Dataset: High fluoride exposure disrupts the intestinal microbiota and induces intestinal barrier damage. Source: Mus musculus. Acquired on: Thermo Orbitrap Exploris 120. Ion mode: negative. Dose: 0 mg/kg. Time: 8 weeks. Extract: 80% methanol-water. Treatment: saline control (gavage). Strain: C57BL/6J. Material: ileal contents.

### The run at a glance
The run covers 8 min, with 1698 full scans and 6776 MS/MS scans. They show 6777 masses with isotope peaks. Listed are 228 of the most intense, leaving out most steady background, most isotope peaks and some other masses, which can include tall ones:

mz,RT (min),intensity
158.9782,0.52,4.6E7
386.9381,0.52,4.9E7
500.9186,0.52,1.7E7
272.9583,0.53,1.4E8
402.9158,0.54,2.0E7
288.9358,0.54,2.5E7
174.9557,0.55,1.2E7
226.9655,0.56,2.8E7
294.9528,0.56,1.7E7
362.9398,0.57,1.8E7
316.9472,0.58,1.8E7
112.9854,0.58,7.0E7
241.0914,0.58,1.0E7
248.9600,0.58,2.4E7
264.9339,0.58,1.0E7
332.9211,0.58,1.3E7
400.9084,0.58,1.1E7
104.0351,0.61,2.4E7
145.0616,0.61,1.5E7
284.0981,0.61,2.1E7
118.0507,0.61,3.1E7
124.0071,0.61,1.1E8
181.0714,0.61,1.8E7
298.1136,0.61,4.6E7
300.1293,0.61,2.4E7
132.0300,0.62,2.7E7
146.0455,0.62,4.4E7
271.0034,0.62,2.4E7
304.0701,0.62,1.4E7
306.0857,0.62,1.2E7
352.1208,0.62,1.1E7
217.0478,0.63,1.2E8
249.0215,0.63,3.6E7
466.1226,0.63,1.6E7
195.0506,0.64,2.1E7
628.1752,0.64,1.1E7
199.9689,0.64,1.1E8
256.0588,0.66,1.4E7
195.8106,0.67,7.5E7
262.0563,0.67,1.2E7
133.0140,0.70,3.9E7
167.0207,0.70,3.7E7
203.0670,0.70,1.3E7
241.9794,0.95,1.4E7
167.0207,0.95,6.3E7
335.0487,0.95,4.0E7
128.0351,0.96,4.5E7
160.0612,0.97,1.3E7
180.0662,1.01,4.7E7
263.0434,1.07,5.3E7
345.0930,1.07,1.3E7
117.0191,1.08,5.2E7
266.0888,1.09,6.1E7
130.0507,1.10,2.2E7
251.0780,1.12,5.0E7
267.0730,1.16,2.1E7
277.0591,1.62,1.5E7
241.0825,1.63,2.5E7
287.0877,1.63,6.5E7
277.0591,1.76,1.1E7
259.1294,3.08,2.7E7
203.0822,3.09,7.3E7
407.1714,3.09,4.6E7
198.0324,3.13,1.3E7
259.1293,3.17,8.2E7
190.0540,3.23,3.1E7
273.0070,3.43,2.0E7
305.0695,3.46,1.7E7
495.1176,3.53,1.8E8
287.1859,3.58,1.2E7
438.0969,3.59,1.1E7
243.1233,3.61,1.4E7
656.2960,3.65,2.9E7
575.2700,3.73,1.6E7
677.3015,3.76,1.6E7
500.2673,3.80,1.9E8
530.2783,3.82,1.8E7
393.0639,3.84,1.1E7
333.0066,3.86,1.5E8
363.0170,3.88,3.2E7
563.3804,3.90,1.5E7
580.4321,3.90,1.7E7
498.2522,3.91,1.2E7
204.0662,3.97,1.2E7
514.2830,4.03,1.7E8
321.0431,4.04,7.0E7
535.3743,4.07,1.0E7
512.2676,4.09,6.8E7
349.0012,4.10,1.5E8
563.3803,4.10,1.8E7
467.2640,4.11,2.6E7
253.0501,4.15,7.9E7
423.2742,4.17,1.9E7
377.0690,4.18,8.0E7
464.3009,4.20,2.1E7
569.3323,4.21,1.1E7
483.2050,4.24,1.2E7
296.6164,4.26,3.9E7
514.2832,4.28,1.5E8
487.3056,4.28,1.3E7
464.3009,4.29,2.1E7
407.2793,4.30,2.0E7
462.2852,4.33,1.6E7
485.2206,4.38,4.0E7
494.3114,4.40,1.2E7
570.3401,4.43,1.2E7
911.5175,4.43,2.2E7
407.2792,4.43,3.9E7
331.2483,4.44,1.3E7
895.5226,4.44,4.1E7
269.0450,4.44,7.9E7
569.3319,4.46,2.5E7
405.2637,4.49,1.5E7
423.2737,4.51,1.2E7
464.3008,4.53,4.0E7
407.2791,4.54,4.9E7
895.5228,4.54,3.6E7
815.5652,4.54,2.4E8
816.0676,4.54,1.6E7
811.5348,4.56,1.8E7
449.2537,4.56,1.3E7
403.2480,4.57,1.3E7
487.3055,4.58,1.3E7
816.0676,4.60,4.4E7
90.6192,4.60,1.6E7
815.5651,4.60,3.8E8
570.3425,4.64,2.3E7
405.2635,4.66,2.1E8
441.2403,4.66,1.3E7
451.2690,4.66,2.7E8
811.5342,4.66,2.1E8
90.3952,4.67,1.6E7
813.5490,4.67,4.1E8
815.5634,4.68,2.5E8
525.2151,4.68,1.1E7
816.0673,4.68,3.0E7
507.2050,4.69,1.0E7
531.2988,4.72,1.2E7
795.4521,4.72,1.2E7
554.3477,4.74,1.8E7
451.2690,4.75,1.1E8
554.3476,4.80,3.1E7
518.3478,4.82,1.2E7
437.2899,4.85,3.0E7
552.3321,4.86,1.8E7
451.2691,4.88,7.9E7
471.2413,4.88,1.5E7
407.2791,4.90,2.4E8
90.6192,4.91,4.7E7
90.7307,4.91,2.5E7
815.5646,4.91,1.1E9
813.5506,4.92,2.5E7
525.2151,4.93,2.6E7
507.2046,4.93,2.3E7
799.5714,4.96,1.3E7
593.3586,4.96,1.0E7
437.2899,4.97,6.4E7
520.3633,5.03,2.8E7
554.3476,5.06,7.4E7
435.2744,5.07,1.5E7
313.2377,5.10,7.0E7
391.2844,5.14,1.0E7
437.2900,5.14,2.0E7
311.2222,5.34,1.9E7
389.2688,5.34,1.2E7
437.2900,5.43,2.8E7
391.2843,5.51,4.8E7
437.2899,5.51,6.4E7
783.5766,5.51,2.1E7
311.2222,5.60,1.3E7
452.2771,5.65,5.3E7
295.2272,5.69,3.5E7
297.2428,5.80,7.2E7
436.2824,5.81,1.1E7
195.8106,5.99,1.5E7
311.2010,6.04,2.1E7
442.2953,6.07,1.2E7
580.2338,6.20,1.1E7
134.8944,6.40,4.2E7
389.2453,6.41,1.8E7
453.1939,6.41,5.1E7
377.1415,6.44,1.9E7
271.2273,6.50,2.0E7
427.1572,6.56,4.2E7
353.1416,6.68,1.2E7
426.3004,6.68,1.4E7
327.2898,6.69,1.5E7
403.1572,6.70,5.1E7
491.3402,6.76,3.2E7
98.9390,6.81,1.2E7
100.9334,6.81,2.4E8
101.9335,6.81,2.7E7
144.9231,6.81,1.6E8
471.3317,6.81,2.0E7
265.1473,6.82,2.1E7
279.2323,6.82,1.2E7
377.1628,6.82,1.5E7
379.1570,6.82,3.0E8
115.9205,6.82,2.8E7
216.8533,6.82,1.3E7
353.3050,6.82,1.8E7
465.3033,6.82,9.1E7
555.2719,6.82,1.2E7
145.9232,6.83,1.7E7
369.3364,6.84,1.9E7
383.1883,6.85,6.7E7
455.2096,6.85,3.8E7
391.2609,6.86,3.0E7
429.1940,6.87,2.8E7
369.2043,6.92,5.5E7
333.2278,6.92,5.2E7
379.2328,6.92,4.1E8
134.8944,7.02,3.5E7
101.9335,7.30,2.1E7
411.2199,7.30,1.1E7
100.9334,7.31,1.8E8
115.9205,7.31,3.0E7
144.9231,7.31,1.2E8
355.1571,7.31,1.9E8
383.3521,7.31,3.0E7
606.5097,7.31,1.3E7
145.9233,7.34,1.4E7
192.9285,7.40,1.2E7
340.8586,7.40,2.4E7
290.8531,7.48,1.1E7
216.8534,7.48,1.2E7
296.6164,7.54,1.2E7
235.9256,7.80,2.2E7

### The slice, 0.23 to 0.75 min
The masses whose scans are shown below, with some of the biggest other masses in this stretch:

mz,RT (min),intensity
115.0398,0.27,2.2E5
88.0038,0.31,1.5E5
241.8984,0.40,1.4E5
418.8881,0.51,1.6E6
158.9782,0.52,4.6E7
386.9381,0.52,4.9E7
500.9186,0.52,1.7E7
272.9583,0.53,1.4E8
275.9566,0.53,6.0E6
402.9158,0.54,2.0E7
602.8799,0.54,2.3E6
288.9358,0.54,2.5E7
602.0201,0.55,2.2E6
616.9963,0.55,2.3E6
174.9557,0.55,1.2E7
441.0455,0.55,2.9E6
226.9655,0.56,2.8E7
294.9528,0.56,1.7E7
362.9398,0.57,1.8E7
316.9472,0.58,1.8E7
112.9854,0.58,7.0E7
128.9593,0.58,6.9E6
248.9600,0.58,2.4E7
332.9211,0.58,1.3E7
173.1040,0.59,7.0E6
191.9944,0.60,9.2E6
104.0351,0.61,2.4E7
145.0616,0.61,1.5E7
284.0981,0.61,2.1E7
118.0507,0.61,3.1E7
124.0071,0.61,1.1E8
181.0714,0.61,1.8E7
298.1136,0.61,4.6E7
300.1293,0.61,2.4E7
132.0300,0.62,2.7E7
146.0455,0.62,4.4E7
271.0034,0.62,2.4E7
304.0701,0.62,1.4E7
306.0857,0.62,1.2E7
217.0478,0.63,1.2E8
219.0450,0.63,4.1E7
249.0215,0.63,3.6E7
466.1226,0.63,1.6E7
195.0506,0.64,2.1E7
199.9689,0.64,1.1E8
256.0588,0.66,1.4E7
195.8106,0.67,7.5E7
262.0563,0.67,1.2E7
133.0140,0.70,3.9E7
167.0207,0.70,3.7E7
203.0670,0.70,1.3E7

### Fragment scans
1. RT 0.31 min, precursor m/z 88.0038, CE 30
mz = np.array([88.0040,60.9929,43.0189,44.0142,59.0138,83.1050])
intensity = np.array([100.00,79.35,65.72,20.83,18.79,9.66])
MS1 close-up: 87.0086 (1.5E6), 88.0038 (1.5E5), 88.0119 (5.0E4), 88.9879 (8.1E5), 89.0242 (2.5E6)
Likely formula C2H3NO3 ([M-H]-, ion C2H2NO3-). (p = 0.99). Likely class: Carboxylic acids and derivatives.
Assigned peaks: m/z 44.0142 CH2NO- (CO2 lost); m/z 60.9929 CHO3- (HCN lost); m/z 88.0040 precursor
Ranked candidates for C2H3NO3 [M-H]-: Oxamic acid, NC(=O)C(=O)O 0.45; 2-(hydroxyimino)acetic acid, O=C(O)C=NO 0.17; (methylideneamino) hydrogen carbonate, C=NOC(=O)O 0.03; none of these 0.35

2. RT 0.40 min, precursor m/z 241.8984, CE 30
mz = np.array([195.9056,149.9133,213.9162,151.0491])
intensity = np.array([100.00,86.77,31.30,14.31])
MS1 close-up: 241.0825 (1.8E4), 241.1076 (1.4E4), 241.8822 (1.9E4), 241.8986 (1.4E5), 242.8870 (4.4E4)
Reads as inorganic or metal-containing ion. (p = 0.65)

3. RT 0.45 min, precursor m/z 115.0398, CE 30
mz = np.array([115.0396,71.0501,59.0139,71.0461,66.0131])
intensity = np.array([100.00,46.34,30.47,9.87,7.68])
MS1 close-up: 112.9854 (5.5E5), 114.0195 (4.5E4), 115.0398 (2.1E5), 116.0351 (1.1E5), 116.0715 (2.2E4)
Likely formula C5H8O3 ([M-H]-, ion C5H7O3-). (p = 0.78).
Assigned peaks: m/z 59.0139 C2H3O2- (C3H4O lost); m/z 71.0501 C4H7O- (CO2 lost); m/z 115.0396 precursor
Ranked candidates for C5H8O3 [M-H]-: 5-oxopentanoate, O=CCCCC(=O)O 0.37; Ethyl pyruvate, CCOC(=O)C(C)=O 0.05; 3-hydroxyprop-2-enyl acetate, CC(=O)OCC=CO 0.04; none of these 0.54

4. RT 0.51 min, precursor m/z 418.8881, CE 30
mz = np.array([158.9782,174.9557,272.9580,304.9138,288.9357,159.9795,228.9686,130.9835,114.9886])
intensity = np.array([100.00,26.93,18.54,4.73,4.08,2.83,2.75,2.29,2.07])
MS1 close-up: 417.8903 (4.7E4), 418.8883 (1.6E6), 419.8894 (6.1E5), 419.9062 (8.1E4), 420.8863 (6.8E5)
Reads as inorganic or metal-containing ion. (p = 0.80)

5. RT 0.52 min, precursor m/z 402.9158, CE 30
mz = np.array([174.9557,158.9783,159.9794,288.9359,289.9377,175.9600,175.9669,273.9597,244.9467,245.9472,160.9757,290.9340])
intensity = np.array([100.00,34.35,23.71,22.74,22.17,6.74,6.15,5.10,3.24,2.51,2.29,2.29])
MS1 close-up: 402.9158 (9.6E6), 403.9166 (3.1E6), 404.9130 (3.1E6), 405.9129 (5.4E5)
Reads as inorganic or metal-containing ion. (p = 0.80)

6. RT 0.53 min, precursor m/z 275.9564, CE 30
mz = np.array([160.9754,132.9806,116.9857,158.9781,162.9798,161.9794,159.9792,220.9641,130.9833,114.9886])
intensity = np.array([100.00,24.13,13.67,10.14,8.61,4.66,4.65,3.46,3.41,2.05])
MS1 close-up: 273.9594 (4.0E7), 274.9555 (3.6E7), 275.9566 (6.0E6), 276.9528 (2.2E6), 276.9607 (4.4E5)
Reads as inorganic or metal-containing ion. (p = 0.80)

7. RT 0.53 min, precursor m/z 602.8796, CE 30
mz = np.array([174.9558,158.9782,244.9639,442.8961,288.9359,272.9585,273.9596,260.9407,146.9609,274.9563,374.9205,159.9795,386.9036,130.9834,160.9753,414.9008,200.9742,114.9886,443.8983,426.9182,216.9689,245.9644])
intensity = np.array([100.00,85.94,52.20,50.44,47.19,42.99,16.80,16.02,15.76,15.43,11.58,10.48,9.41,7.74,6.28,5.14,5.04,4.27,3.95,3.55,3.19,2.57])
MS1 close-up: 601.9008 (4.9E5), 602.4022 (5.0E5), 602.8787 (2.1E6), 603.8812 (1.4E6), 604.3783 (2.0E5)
Reads as inorganic or metal-containing ion. (p = 0.80)

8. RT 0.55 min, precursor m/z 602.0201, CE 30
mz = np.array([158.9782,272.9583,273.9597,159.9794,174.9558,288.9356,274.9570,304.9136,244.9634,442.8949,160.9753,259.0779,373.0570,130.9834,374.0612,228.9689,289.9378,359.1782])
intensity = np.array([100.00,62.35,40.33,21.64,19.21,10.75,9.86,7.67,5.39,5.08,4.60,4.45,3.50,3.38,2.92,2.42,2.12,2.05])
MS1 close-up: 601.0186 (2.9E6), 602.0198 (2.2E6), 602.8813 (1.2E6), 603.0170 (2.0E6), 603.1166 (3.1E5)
Reads as inorganic or metal-containing ion. (p = 0.65)

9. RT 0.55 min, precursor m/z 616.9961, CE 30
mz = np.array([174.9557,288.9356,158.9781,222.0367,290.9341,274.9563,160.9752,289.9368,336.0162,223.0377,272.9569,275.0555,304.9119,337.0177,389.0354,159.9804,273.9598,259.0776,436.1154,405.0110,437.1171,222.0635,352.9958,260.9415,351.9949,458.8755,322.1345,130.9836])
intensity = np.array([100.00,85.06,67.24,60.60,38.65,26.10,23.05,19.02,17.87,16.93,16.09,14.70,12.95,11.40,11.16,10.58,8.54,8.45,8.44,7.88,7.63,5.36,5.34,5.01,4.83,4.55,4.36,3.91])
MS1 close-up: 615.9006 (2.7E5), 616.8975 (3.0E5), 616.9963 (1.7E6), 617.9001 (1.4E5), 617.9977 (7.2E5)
Reads as inorganic or metal-containing ion. (p = 0.80)

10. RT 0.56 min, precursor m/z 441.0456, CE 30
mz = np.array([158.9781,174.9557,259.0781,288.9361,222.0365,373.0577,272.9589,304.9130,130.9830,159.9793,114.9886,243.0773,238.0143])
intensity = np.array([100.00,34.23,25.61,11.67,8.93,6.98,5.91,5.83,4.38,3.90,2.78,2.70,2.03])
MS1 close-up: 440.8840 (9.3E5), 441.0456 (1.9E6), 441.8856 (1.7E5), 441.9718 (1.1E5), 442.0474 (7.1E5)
Reads as inorganic or metal-containing ion. (p = 0.80)

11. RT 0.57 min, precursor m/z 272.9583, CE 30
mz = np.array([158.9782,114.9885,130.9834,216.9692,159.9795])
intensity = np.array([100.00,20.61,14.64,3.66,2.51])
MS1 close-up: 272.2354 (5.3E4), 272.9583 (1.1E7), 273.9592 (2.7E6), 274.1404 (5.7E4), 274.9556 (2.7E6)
Reads as inorganic or metal-containing ion. (p = 0.80)

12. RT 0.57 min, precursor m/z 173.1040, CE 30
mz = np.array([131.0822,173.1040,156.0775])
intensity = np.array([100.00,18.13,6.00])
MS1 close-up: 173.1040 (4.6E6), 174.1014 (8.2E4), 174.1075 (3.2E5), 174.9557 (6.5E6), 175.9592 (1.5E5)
Best structure, with high confidence: Arginine, NC(N)=NCCCC(N)C(=O)O (C6H14N4O2, [M-H]-). (p = 0.92). Likely class: Carboxylic acids and derivatives.
Assigned peaks: m/z 131.0822 C5H11N2O2- (CH2N2 lost); m/z 156.0775 C6H10N3O2- (NH3 lost); m/z 173.1040 precursor
Ranked candidates for C6H14N4O2 [M-H]-: Arginine, NC(N)=NCCCC(N)C(=O)O 0.92; none of these 0.08

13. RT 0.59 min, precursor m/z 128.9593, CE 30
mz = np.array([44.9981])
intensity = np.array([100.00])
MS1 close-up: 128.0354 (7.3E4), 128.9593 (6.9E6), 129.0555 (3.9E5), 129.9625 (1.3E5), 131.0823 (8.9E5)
Probably not a sample metabolite as such: salt cluster ion, C2H2O4K-. This scan alone may not settle the call. (p = 0.95)

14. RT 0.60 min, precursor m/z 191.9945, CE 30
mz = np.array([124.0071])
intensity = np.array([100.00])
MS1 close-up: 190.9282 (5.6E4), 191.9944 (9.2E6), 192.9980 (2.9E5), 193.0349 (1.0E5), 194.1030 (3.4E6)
Best structure, with high confidence: Taurine, NCCS(=O)(=O)O (C2H7NO3S, [M-H+HCOONa]-). (p = 0.90). Likely class: Organic sulfonic acids and derivatives. Another ion of the same compound would help confirm this.
Assigned peaks: m/z 124.0071 C2H6NO3S- taurine

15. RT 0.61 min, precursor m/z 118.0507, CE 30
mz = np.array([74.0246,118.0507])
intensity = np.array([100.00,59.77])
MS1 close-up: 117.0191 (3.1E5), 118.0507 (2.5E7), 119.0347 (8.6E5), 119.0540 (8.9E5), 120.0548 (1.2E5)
Best structure, with high confidence: threonine, CC(O)C(N)C(=O)O (C4H9NO3, [M-H]-). (p = 0.91). Likely class: Carboxylic acids and derivatives.
Assigned peaks: m/z 74.0246 C2H4NO2- glycinate; m/z 118.0507 precursor
Ranked candidates for C4H9NO3 [M-H]-: threonine, CC(O)C(N)C(=O)O 0.91; none of these 0.09

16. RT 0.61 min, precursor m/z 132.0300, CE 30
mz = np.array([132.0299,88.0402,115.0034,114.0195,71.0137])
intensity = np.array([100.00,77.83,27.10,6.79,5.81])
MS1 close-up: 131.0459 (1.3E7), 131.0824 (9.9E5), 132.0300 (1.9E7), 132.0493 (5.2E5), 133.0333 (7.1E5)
Best structure, with high confidence: Aspartic acid, NC(CC(=O)O)C(=O)O (C4H7NO4, [M-H]-). (p = 0.97). Likely class: Carboxylic acids and derivatives.
Assigned peaks: m/z 71.0137 C3H3O2- (CH3NO2 lost); m/z 88.0402 C3H6NO2- (CO2 lost); m/z 114.0195 C4H4NO3- (H2O lost); m/z 115.0034 C4H3O4- (NH3 lost); m/z 132.0299 precursor
Ranked candidates for C4H7NO4 [M-H]-: Aspartic acid, NC(CC(=O)O)C(=O)O 0.97; none of these 0.03

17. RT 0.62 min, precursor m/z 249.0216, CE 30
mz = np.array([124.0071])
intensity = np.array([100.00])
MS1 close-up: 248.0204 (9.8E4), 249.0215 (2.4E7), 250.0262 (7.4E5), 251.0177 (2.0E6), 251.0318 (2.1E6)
Comes out with scan 14, and the two masses fit one molecule, C2H7NO3S, as [M-H+HCOONa]- there and [2M-H]- here. That would make the ion C4H13N2O6S2-.
Assigned peaks: m/z 124.0071 C2H6NO3S-

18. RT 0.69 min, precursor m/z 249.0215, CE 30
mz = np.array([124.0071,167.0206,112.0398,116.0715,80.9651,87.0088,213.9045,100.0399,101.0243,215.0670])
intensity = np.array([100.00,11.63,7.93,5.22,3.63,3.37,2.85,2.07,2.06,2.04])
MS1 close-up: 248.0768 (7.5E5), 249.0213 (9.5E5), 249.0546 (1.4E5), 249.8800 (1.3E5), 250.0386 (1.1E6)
Comes out with scan 14, and the two masses fit one molecule, C2H7NO3S, as [M-H+HCOONa]- there and [2M-H]- here. That would make the ion C4H13N2O6S2-.
Assigned peaks: m/z 124.0071 C2H6NO3S-

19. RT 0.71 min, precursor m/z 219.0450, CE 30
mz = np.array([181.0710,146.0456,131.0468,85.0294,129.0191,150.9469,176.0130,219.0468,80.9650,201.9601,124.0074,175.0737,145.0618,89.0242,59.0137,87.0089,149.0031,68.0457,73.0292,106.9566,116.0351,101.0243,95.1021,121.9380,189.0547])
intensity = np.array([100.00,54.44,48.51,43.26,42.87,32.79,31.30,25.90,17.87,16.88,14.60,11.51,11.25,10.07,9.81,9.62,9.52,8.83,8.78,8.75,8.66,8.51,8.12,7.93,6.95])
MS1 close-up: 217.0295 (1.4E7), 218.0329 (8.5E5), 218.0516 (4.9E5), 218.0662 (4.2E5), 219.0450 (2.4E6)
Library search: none. No confident formula.

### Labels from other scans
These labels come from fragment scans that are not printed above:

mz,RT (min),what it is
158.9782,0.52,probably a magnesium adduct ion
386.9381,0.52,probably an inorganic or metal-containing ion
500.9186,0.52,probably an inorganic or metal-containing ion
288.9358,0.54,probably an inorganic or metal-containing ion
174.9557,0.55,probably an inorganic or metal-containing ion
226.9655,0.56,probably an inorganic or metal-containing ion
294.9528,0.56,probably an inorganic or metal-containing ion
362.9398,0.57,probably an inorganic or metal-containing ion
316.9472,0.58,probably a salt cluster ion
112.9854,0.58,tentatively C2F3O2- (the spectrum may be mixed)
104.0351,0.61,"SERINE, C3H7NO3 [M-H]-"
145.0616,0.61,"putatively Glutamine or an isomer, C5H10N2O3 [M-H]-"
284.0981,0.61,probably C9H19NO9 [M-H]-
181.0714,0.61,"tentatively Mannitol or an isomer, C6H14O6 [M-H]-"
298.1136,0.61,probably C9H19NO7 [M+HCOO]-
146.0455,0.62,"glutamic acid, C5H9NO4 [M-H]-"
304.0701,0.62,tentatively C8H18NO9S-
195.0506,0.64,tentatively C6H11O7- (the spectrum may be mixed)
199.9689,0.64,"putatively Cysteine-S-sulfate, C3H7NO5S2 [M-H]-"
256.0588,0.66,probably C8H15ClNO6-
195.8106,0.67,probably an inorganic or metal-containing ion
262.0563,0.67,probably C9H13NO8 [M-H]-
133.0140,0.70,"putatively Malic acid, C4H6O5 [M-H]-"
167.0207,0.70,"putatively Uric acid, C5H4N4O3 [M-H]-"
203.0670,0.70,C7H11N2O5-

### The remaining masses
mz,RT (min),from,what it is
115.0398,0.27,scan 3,probably C5H8O3 [M-H]-
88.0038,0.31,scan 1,probably C2H3NO3 [M-H]-
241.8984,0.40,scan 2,probably an inorganic or metal-containing ion
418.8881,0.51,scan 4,probably an inorganic or metal-containing ion
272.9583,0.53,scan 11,probably an inorganic or metal-containing ion
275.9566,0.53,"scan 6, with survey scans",probably an isotope peak of 272.9583
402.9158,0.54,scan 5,probably an inorganic or metal-containing ion
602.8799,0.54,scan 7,probably an inorganic or metal-containing ion
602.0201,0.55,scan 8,probably an inorganic or metal-containing ion
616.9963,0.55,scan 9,probably an inorganic or metal-containing ion
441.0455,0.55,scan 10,probably an inorganic or metal-containing ion
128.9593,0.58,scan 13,probably a salt cluster ion
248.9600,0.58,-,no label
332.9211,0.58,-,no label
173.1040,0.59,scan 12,"Arginine, C6H14N4O2 [M-H]-"
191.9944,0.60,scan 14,"likely Taurine, C2H7NO3S [M-H+HCOONa]-"
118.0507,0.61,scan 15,"threonine, C4H9NO3 [M-H]-"
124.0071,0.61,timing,probably [M-H]- of the molecule that gives 191.9944 (likely Taurine)
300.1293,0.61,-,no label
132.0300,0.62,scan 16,"Aspartic acid, C4H7NO4 [M-H]-"
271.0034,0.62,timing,probably [2M+Na-2H]- of the molecule that gives 191.9944 (likely Taurine)
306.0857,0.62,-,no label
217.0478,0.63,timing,probably [M+Cl]- of the molecule that gives 181.0714 (tentatively Mannitol or an isomer)
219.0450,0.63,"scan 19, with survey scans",probably an isotope peak of 217.0478
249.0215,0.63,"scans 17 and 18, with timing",probably [2M-H]- of the molecule that gives 191.9944 (likely Taurine)
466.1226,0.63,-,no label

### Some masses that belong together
- At 0.60 min, 4 masses probably come from one molecule, likely Taurine (C2H7NO3S): 191.9944 [M-H+HCOONa]-, 124.0071 [M-H]-, 249.0215 [2M-H]- and 271.0034 [2M+Na-2H]-.
- At 0.61 min, 2 masses probably come from one molecule, tentatively Mannitol or an isomer (C6H14O6): 181.0714 [M-H]- and 217.0478 [M+Cl]-.